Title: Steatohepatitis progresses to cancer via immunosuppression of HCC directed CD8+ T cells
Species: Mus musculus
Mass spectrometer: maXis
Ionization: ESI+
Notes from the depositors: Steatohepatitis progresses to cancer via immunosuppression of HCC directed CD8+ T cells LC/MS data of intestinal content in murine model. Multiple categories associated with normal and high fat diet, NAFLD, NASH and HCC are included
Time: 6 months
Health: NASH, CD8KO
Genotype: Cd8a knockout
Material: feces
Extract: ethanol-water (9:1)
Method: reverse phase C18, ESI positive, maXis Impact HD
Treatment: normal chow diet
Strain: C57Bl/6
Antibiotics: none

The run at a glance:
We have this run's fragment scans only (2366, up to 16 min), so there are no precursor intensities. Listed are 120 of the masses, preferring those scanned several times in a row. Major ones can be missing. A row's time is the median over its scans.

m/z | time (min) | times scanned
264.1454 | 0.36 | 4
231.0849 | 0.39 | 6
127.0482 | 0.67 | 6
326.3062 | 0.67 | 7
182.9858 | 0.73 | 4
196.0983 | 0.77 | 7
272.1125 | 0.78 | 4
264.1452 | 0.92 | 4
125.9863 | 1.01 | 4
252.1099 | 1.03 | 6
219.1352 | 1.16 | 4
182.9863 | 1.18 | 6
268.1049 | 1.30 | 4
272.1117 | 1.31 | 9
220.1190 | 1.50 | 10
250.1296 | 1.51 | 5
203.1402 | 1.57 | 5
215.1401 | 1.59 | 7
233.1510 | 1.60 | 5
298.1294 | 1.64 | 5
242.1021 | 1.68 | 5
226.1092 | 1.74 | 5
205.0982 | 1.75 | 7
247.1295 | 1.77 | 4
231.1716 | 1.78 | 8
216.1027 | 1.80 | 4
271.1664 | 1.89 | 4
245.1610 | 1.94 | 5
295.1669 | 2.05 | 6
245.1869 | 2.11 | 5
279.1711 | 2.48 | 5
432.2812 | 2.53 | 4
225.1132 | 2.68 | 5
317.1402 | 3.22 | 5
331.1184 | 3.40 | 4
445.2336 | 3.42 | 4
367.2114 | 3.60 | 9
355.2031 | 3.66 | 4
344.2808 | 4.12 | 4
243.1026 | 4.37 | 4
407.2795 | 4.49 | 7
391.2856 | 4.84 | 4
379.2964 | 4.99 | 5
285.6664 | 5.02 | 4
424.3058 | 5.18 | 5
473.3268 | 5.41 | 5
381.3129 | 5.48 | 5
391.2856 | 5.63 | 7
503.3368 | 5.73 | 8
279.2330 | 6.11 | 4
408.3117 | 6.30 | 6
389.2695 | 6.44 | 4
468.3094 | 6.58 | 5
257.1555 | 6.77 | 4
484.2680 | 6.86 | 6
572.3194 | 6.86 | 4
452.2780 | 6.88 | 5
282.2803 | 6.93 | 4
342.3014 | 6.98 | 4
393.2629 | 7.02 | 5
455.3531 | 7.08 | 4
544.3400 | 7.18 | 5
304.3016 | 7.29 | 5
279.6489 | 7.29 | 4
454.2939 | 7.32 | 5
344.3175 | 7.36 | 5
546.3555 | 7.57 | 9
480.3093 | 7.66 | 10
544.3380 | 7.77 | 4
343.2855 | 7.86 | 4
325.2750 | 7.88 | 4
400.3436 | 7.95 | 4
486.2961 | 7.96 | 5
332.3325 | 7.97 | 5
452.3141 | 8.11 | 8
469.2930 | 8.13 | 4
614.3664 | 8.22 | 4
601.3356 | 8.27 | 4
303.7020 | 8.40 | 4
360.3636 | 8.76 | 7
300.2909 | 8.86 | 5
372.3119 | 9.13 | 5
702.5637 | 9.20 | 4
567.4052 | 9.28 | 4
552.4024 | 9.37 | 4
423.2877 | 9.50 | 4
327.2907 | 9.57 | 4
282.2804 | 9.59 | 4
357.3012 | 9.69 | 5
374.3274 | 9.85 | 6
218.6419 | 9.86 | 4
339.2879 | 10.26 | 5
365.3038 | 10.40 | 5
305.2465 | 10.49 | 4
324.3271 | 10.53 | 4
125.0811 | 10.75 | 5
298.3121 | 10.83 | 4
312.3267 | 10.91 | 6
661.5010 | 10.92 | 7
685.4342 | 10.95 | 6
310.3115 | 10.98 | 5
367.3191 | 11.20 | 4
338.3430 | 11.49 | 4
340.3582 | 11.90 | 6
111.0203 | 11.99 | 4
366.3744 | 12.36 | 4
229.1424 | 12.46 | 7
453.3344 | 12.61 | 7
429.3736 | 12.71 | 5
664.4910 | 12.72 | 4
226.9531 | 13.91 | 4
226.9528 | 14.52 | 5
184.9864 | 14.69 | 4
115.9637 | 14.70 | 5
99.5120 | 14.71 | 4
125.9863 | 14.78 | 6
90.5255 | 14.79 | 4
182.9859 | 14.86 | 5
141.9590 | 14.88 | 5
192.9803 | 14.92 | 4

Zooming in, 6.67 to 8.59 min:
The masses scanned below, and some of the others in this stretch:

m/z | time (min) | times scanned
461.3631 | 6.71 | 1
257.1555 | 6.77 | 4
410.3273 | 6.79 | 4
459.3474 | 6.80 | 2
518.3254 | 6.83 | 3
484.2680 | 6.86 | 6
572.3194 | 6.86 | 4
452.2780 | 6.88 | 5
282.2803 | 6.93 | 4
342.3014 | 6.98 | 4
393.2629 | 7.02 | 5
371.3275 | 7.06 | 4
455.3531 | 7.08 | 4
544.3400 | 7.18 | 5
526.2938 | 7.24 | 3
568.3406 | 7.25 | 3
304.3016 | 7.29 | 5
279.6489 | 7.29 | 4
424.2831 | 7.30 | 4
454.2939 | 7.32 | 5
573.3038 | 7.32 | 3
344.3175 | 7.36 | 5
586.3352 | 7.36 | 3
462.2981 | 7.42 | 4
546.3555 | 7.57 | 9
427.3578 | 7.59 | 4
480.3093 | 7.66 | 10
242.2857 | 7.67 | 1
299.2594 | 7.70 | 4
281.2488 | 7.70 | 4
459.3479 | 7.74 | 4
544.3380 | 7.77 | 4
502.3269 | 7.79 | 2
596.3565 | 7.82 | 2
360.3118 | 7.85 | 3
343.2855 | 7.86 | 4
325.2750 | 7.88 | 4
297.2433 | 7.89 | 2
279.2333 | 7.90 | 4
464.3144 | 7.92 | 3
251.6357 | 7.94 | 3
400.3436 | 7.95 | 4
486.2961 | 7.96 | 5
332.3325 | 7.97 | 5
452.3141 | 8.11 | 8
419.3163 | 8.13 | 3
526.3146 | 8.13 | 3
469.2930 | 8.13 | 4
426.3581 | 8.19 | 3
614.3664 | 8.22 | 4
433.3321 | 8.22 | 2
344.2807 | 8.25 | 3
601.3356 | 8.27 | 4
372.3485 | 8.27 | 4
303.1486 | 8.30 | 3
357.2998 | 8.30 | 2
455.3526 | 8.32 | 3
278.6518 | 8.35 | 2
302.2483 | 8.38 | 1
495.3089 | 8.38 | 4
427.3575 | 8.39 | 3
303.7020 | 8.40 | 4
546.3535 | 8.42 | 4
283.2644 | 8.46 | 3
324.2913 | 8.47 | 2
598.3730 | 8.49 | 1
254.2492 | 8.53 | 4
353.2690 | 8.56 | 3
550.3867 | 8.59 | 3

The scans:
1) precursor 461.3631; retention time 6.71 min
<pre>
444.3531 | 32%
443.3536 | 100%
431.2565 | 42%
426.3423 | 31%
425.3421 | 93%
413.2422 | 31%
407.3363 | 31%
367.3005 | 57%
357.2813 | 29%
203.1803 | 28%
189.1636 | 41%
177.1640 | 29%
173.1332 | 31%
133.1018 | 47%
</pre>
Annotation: Composition C29H49O4+; not identified further.
Annotated peaks:
- 133.1018 C10H13+
- 173.1332 C13H17+
- 177.1640 C13H21+
- 189.1636 C14H21+
- 203.1803 C15H23+
- 357.2813 C24H37O2+
- 367.3005 C26H39O+
- 425.3421 C29H45O2+ (2 H2O lost)
- 443.3536 C29H47O3+ (H2O lost)

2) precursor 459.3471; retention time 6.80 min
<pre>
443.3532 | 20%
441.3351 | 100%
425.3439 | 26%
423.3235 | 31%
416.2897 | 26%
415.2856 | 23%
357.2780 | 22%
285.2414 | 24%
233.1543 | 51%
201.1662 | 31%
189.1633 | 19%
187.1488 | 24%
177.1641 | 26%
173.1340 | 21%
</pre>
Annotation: Composition C29H47O4+; not identified further.
Annotated peaks:
- 173.1340 C13H17+
- 177.1641 C13H21+
- 187.1488 C14H19+
- 189.1633 C14H21+
- 233.1543 C15H21O2+
- 357.2780 C24H37O2+
- 415.2856 C26H39O4+ (C3H8 lost)
- 441.3351 C29H45O3+ (H2O lost)

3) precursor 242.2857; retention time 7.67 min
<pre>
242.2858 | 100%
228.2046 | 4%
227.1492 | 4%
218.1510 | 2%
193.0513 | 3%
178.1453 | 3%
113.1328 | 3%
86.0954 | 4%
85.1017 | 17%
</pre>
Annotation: Composition C16H36N+; not identified further. Class: Organonitrogen compounds.
Annotated peaks:
- 85.1017 C6H13+
- 113.1328 C8H17+
- 242.2858 precursor

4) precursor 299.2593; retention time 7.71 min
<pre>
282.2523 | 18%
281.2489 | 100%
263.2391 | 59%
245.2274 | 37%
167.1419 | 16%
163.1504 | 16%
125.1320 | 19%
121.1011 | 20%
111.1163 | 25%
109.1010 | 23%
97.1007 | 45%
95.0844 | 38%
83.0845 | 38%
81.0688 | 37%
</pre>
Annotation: Composition C18H35O3+; not identified further.
Annotated peaks:
- 97.1007 C7H13+
- 109.1010 C8H13+
- 111.1163 C8H15+
- 121.1011 C9H13+
- 125.1320 C9H17+
- 245.2274 C18H29+ (3 H2O lost)
- 263.2391 C18H31O+ (2 H2O lost)
- 281.2489 C18H33O2+ (H2O lost)

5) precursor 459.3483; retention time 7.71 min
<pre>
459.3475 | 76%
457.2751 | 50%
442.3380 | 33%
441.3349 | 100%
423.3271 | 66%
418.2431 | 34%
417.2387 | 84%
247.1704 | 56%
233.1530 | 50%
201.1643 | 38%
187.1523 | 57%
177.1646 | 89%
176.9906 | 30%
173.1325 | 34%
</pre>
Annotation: Composition C29H47O4+; not identified further. This scan alone may not settle the call.

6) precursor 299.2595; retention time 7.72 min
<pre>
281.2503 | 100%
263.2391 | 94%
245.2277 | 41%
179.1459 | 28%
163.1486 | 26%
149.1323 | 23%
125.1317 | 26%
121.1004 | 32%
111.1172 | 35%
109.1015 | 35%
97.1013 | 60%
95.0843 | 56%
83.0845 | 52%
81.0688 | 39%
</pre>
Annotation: C18H35O3+; most likely C18H34O3 as [M+H]+. No structure assigned.
Ranked candidates for C18H34O3 [M+H]+:
- FA 18:1+1O, CCCCCCCCC1OC1CCCCCCCC(=O)O (13%)
- 9-Oxooctadecanoic acid, CCCCCCCCCC(=O)CCCCCCCC(=O)O (4%)
- 10-Oxooctadecanoic acid, CCCCCCCCC(=O)CCCCCCCCC(=O)O (4%)
- none of these (79%)
Annotated peaks:
- 97.1013 C7H13+
- 109.1015 C8H13+
- 111.1172 C8H15+
- 149.1323 C11H17+
- 163.1486 C12H19+
- 245.2277 C18H29+ (3 H2O lost)
- 263.2391 C18H31O+ (2 H2O lost)
- 281.2503 C18H33O2+ (H2O lost)

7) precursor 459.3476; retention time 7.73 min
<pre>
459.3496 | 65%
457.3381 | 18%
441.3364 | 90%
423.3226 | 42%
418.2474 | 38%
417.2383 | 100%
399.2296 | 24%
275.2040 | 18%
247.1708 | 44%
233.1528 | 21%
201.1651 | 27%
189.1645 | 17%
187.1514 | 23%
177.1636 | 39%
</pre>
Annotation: Composition C29H47O4+; not identified further.

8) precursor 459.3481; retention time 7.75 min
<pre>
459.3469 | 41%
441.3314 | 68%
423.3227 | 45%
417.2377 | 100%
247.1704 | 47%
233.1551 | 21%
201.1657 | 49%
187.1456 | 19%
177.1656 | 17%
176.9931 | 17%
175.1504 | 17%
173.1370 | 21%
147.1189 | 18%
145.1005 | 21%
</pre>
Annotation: Best ion formula, uncertain: C29H47O4+.

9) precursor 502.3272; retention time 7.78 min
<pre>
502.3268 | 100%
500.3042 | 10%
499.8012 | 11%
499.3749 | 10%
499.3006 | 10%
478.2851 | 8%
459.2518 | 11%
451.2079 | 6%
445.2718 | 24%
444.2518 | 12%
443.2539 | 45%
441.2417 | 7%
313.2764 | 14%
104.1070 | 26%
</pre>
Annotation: A weak lead: LPC O-16:1, C24H50NO6P, [M+Na]+.
Annotated peaks:
- 104.1070 C5H14NO+
- 313.2764 C19H37O3+
- 443.2539 C21H41NaO6P+ (C3H9N lost)
- 444.2518 C20H40NNaO6P+ (C4H10 lost)
- 445.2718 C21H43NaO6P+ (C3H7N lost)
- 502.3268 precursor

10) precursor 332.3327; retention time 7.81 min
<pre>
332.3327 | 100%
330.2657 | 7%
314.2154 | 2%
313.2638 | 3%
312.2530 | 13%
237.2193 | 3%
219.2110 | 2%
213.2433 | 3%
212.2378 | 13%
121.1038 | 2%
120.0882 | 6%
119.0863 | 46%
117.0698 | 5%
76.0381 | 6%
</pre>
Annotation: Tentatively dodecyl-[(4-ethylphenyl)methyl]-dimethylazanium, CCCCCCCCCCCC[N+](C)(C)Cc1ccc(CC)cc1 or a related isomer (C23H42N, [M]+). Class: Benzene and substituted derivatives.
Annotated peaks:
- 117.0698 C9H9+
- 119.0863 C9H11+
- 212.2378 C14H30N+
- 219.2110 C16H27+
- 332.3327 precursor

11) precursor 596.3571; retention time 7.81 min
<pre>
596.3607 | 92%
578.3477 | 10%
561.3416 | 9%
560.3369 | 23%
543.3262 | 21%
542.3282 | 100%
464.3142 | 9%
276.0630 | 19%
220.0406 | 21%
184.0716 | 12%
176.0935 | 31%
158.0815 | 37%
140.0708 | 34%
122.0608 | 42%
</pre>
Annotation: Mass differences fit 2 H2O to 560.3369, 3 H2O to 542.3282. Fragments with one fitting formula: 122.0608 C7H8NO+. Formula: undetermined. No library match.

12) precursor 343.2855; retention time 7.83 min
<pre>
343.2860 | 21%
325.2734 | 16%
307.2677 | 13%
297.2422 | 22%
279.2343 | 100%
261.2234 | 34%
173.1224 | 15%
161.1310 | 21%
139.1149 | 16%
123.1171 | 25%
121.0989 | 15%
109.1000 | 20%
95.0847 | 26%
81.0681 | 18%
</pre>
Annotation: Composition C20H39O4+; not identified further. This scan alone may not settle the call.
Ranked candidates for C20H38O4 [M+H]+:
- 18-ethoxy-18-oxooctadecanoic acid, CCOC(=O)CCCCCCCCCCCCCCCCC(=O)O (7%)
- Dimethyl octadecanedioate, COC(=O)CCCCCCCCCCCCCCCCC(=O)OC (5%)
- none of these (88%)
Annotated peaks:
- 123.1171 C9H15+
- 261.2234 C18H29O+
- 279.2343 C18H31O2+
- 297.2422 C18H33O3+ (C2H6O lost)
- 325.2734 C20H37O3+ (H2O lost)
- 343.2860 precursor

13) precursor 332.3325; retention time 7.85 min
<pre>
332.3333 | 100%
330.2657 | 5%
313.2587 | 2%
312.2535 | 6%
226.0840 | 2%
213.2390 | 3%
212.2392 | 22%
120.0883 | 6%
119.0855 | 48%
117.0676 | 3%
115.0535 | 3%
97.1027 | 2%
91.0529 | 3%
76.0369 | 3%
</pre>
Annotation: Tentatively dodecyl-[(4-ethylphenyl)methyl]-dimethylazanium, CCCCCCCCCCCC[N+](C)(C)Cc1ccc(CC)cc1 or a related isomer (C23H42N, [M]+). This scan alone may not settle the call.
Annotated peaks:
- 119.0855 C9H11+
- 212.2392 C14H30N+
- 332.3333 precursor

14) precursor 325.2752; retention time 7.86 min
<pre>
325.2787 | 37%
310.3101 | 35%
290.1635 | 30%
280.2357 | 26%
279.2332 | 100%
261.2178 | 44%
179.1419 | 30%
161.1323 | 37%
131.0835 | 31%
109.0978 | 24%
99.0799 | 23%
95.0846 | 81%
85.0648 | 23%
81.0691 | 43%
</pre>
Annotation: Composition C20H37O3+; not identified further. This scan alone may not settle the call.

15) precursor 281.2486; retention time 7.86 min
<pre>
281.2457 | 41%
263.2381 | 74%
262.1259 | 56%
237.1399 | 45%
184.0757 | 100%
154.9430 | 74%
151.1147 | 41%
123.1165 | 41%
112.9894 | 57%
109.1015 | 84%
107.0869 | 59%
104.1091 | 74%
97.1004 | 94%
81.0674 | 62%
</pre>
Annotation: Appears at about the same time as scan 6, and the two masses fit one molecule, C18H34O3, as [M+H]+ there and [M+H-H2O]+ here. Going by this scan only: Mass differences fit H2O to 263.2381. Fragments with one fitting formula: 123.1165 C9H15+, 109.1015 C8H13+, 107.0869 C8H11+. Formula: undetermined. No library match.

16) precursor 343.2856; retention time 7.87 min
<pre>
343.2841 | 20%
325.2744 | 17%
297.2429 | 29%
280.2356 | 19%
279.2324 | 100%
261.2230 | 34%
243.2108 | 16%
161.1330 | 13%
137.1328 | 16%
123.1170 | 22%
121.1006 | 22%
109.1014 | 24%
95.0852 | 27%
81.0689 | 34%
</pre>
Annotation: C20H39O4+; most likely C20H38O4 as [M+H]+. No structure assigned.
Annotated peaks:
- 95.0852 C7H11+
- 109.1014 C8H13+
- 121.1006 C9H13+
- 123.1170 C9H15+
- 137.1328 C10H17+
- 161.1330 C12H17+
- 243.2108 C18H27+
- 261.2230 C18H29O+
- 279.2324 C18H31O2+
- 297.2429 C18H33O3+ (C2H6O lost)
- 325.2744 C20H37O3+ (H2O lost)
- 343.2841 precursor

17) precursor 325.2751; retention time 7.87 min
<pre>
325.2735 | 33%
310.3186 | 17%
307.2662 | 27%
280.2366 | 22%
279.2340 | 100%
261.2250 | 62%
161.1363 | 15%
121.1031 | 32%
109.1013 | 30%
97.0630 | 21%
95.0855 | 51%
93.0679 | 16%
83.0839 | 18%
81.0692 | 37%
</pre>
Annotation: Elutes with scan 16, and the two masses fit one molecule, C20H38O4, as [M+H]+ there and [M+H-H2O]+ here. That would make the ion C20H37O3+.

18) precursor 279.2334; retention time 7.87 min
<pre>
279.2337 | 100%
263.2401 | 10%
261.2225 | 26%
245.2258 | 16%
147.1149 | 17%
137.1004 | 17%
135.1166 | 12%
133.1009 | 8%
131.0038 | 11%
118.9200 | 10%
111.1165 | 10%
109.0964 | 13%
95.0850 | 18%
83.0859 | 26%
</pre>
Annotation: Mass differences fit H2O to 261.2225. Fragments with one fitting formula: 135.1166 C10H15+, 133.1009 C10H13+, 111.1165 C8H15+, 83.0859 C6H11+. Formula: undetermined. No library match.

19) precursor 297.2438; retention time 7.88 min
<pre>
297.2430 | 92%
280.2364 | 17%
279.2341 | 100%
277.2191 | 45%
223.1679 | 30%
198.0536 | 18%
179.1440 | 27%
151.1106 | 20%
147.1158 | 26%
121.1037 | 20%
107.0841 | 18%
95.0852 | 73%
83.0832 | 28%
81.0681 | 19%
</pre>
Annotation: Composition C18H33O3+; not identified further.

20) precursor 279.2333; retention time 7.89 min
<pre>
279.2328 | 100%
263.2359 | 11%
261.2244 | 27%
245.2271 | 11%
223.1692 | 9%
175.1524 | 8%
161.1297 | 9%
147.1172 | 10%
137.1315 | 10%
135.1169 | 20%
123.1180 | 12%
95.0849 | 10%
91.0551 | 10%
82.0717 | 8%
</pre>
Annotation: Composition C18H31O2+; not identified further.

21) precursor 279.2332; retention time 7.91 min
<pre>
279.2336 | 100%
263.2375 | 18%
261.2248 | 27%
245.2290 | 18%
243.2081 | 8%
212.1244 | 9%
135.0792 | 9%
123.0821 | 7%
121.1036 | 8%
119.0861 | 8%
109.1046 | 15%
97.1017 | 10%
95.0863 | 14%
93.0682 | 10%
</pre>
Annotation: Composition C18H31O2+; not identified further.

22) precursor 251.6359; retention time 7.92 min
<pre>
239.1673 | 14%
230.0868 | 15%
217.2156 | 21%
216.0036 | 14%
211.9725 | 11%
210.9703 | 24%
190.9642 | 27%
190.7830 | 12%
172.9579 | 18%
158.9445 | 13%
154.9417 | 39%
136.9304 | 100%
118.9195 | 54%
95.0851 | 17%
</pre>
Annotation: Reads as inorganic or metal-containing ion. This scan alone may not settle the call.

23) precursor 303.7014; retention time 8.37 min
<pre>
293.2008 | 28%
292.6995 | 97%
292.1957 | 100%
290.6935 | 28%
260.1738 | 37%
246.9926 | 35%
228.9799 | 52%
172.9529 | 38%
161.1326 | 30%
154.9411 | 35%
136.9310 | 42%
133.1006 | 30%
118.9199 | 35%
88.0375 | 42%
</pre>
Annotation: Formula: undetermined. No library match.

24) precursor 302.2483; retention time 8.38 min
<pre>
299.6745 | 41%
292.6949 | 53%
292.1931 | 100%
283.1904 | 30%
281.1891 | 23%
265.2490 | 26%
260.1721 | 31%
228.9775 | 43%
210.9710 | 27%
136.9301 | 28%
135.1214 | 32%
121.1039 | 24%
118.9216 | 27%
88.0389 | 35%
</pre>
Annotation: Best ion formula, uncertain: C20H32NO+. Some main peaks are unassigned, so the spectrum may be mixed.

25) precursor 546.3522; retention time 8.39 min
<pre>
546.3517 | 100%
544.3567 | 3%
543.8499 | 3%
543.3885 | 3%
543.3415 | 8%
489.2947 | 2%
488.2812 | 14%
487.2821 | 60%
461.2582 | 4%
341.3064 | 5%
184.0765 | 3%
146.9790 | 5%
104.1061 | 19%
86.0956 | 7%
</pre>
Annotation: A weak lead: LPC 18:0, C26H54NO7P, [M+Na]+.
Annotated peaks:
- 184.0765 C12H10NO+
- 341.3064 C21H41O3+
- 487.2821 C23H45NaO7P+ (C3H9N lost)
- 546.3517 precursor

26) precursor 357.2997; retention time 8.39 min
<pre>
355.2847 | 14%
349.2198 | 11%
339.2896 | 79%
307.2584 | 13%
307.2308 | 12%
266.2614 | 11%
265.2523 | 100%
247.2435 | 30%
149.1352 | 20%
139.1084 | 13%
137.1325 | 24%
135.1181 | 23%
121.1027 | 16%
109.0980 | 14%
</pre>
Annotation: Composition C21H41O4+; not identified further.
Annotated peaks:
- 135.1181 C10H15+
- 137.1325 C10H17+
- 247.2435 C18H31+
- 265.2523 C18H33O+ (C3H8O3 lost)
- 339.2896 C21H39O3+ (H2O lost)

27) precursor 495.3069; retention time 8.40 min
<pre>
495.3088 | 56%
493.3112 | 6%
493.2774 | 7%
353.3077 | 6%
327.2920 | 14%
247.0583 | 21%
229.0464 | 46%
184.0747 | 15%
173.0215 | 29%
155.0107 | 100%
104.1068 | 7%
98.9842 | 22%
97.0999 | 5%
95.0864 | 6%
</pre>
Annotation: Probably LPG O-18:2, C24H47O8P, as [M+H]+.
Annotated peaks:
- 95.0864 C7H11+
- 98.9842 H4O4P+
- 155.0107 C3H8O5P+
- 173.0215 C3H10O6P+
- 247.0583 C6H16O8P+
- 327.2920 C20H39O3+
- 353.3077 C22H41O3+
- 495.3088 precursor

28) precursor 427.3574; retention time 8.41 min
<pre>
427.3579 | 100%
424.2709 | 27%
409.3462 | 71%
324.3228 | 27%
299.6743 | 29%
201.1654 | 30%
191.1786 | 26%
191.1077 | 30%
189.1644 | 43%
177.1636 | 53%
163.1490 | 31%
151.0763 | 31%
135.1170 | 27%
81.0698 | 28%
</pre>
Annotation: Mass differences fit H2O to 409.3462. Formula candidates: C29H47O2+, score 0.91. Under C29H47O2+: fragment formulas: 409.3462 C29H45O+, 201.1654 C15H21+, 191.1077 C12H15O2+, 189.1644 C14H21+, 177.1636 C13H21+, 163.1490 C12H19+, 151.0763 C9H11O2+, 135.1170 C10H15+, 81.0698 C6H9+. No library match.

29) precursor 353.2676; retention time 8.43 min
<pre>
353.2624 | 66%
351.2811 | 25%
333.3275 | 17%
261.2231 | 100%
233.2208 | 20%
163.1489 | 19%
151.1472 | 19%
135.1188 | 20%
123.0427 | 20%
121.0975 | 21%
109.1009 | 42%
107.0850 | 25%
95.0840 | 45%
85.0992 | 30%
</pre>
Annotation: Fragments with one fitting formula: 163.1489 C12H19+, 121.0975 C4H13N2O2+, 109.1009 C8H13+. Formula: undetermined. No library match.

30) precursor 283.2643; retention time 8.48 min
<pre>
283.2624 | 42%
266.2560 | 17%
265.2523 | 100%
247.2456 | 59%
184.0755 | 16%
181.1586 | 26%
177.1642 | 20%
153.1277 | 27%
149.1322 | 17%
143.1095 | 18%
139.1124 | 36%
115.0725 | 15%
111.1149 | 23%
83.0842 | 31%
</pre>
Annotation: Composition C18H35O2+; not identified further.

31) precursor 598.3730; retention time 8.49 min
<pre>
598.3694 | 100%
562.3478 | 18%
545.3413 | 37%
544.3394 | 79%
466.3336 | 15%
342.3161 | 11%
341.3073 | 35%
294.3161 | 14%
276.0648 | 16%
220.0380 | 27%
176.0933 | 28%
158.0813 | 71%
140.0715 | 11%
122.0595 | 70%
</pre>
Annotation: Mass differences fit C5H8O4 to 466.3336. Fragments with one fitting formula: 140.0715 C7H10NO2+. Formula: undetermined. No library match.

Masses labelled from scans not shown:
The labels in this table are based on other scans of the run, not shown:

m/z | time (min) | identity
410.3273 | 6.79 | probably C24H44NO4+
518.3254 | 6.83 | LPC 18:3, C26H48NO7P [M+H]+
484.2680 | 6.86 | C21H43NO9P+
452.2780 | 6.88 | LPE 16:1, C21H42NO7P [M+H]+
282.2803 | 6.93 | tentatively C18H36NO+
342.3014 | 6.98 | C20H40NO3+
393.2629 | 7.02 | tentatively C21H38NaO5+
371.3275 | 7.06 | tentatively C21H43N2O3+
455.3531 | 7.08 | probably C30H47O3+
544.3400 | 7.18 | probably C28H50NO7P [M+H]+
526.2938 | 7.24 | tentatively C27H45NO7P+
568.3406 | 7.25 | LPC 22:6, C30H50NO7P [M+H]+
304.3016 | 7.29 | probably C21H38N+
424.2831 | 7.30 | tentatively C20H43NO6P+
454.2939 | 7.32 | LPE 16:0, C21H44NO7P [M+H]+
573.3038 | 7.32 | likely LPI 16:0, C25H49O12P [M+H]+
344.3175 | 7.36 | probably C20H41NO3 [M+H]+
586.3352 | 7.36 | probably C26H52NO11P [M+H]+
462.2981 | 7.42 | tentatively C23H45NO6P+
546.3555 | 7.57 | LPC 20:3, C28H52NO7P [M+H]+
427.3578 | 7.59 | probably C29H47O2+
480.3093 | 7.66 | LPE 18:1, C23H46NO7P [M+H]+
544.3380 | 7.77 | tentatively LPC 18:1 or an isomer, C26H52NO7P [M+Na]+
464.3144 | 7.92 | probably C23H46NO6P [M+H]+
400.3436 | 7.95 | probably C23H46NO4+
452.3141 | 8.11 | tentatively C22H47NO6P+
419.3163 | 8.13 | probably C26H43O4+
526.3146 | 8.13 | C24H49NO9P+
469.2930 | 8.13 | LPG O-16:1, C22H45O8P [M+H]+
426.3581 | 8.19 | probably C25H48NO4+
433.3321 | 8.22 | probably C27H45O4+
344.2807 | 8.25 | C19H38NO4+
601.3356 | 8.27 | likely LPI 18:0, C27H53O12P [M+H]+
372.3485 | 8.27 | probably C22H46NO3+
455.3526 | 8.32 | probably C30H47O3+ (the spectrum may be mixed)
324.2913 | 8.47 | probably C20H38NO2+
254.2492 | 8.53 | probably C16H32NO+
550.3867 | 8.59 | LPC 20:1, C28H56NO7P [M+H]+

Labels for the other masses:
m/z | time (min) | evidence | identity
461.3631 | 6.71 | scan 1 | C29H49O4+
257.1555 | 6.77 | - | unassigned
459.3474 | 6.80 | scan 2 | C29H47O4+
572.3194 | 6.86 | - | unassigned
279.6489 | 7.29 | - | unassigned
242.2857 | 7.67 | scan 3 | C16H36N+
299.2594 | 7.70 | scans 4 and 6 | probably C18H34O3 [M+H]+
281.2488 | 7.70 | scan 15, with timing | probably [M+H-H2O]+ of the molecule that gives 299.2594 (C18H34O3)
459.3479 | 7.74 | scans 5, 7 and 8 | probably C29H47O4+
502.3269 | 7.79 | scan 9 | tentatively LPC O-16:1, C24H50NO6P [M+Na]+
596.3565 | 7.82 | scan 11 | unassigned
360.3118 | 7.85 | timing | probably [M+NH4]+ of the molecule that gives 343.2855 (C20H38O4)
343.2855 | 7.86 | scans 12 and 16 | probably C20H38O4 [M+H]+
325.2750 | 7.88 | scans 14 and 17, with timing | probably [M+H-H2O]+ of the molecule that gives 343.2855 (C20H38O4)
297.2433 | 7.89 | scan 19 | probably C18H33O3+
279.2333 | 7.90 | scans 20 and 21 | probably C18H31O2+
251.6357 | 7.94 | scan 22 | probably an inorganic or metal-containing ion
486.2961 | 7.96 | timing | probably [M+Na]+ of the molecule that gives 464.3144 (C23H46NO6P)
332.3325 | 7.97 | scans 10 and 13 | tentatively dodecyl-[(4-ethylphenyl)methyl]-dimethylazanium or an isomer, C23H42N [M]+, usually a lab contaminant
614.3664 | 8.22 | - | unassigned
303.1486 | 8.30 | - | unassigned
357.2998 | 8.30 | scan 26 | C21H41O4+
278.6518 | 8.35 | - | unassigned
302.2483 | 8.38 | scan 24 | tentatively C20H32NO+ (the spectrum may be mixed)
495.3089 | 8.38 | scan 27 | likely LPG O-18:2, C24H47O8P [M+H]+
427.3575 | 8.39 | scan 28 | unassigned
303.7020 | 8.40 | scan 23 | unassigned
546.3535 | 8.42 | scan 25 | tentatively LPC 18:0, C26H54NO7P [M+Na]+
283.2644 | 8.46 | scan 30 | probably C18H35O2+
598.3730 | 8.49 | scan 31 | unassigned
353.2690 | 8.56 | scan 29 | unassigned

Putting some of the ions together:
- At 7.70 min, 2 masses probably come from one molecule, C18H34O3: 299.2594 [M+H]+ and 281.2488 [M+H-H2O]+.
- At 7.86 min, 3 masses probably come from one molecule, C20H38O4: 343.2855 [M+H]+, 360.3118 [M+NH4]+ and 325.2750 [M+H-H2O]+.
- At 7.92 min, 2 masses probably come from one molecule, C23H46NO6P: 464.3144 [M+H]+ and 486.2961 [M+Na]+.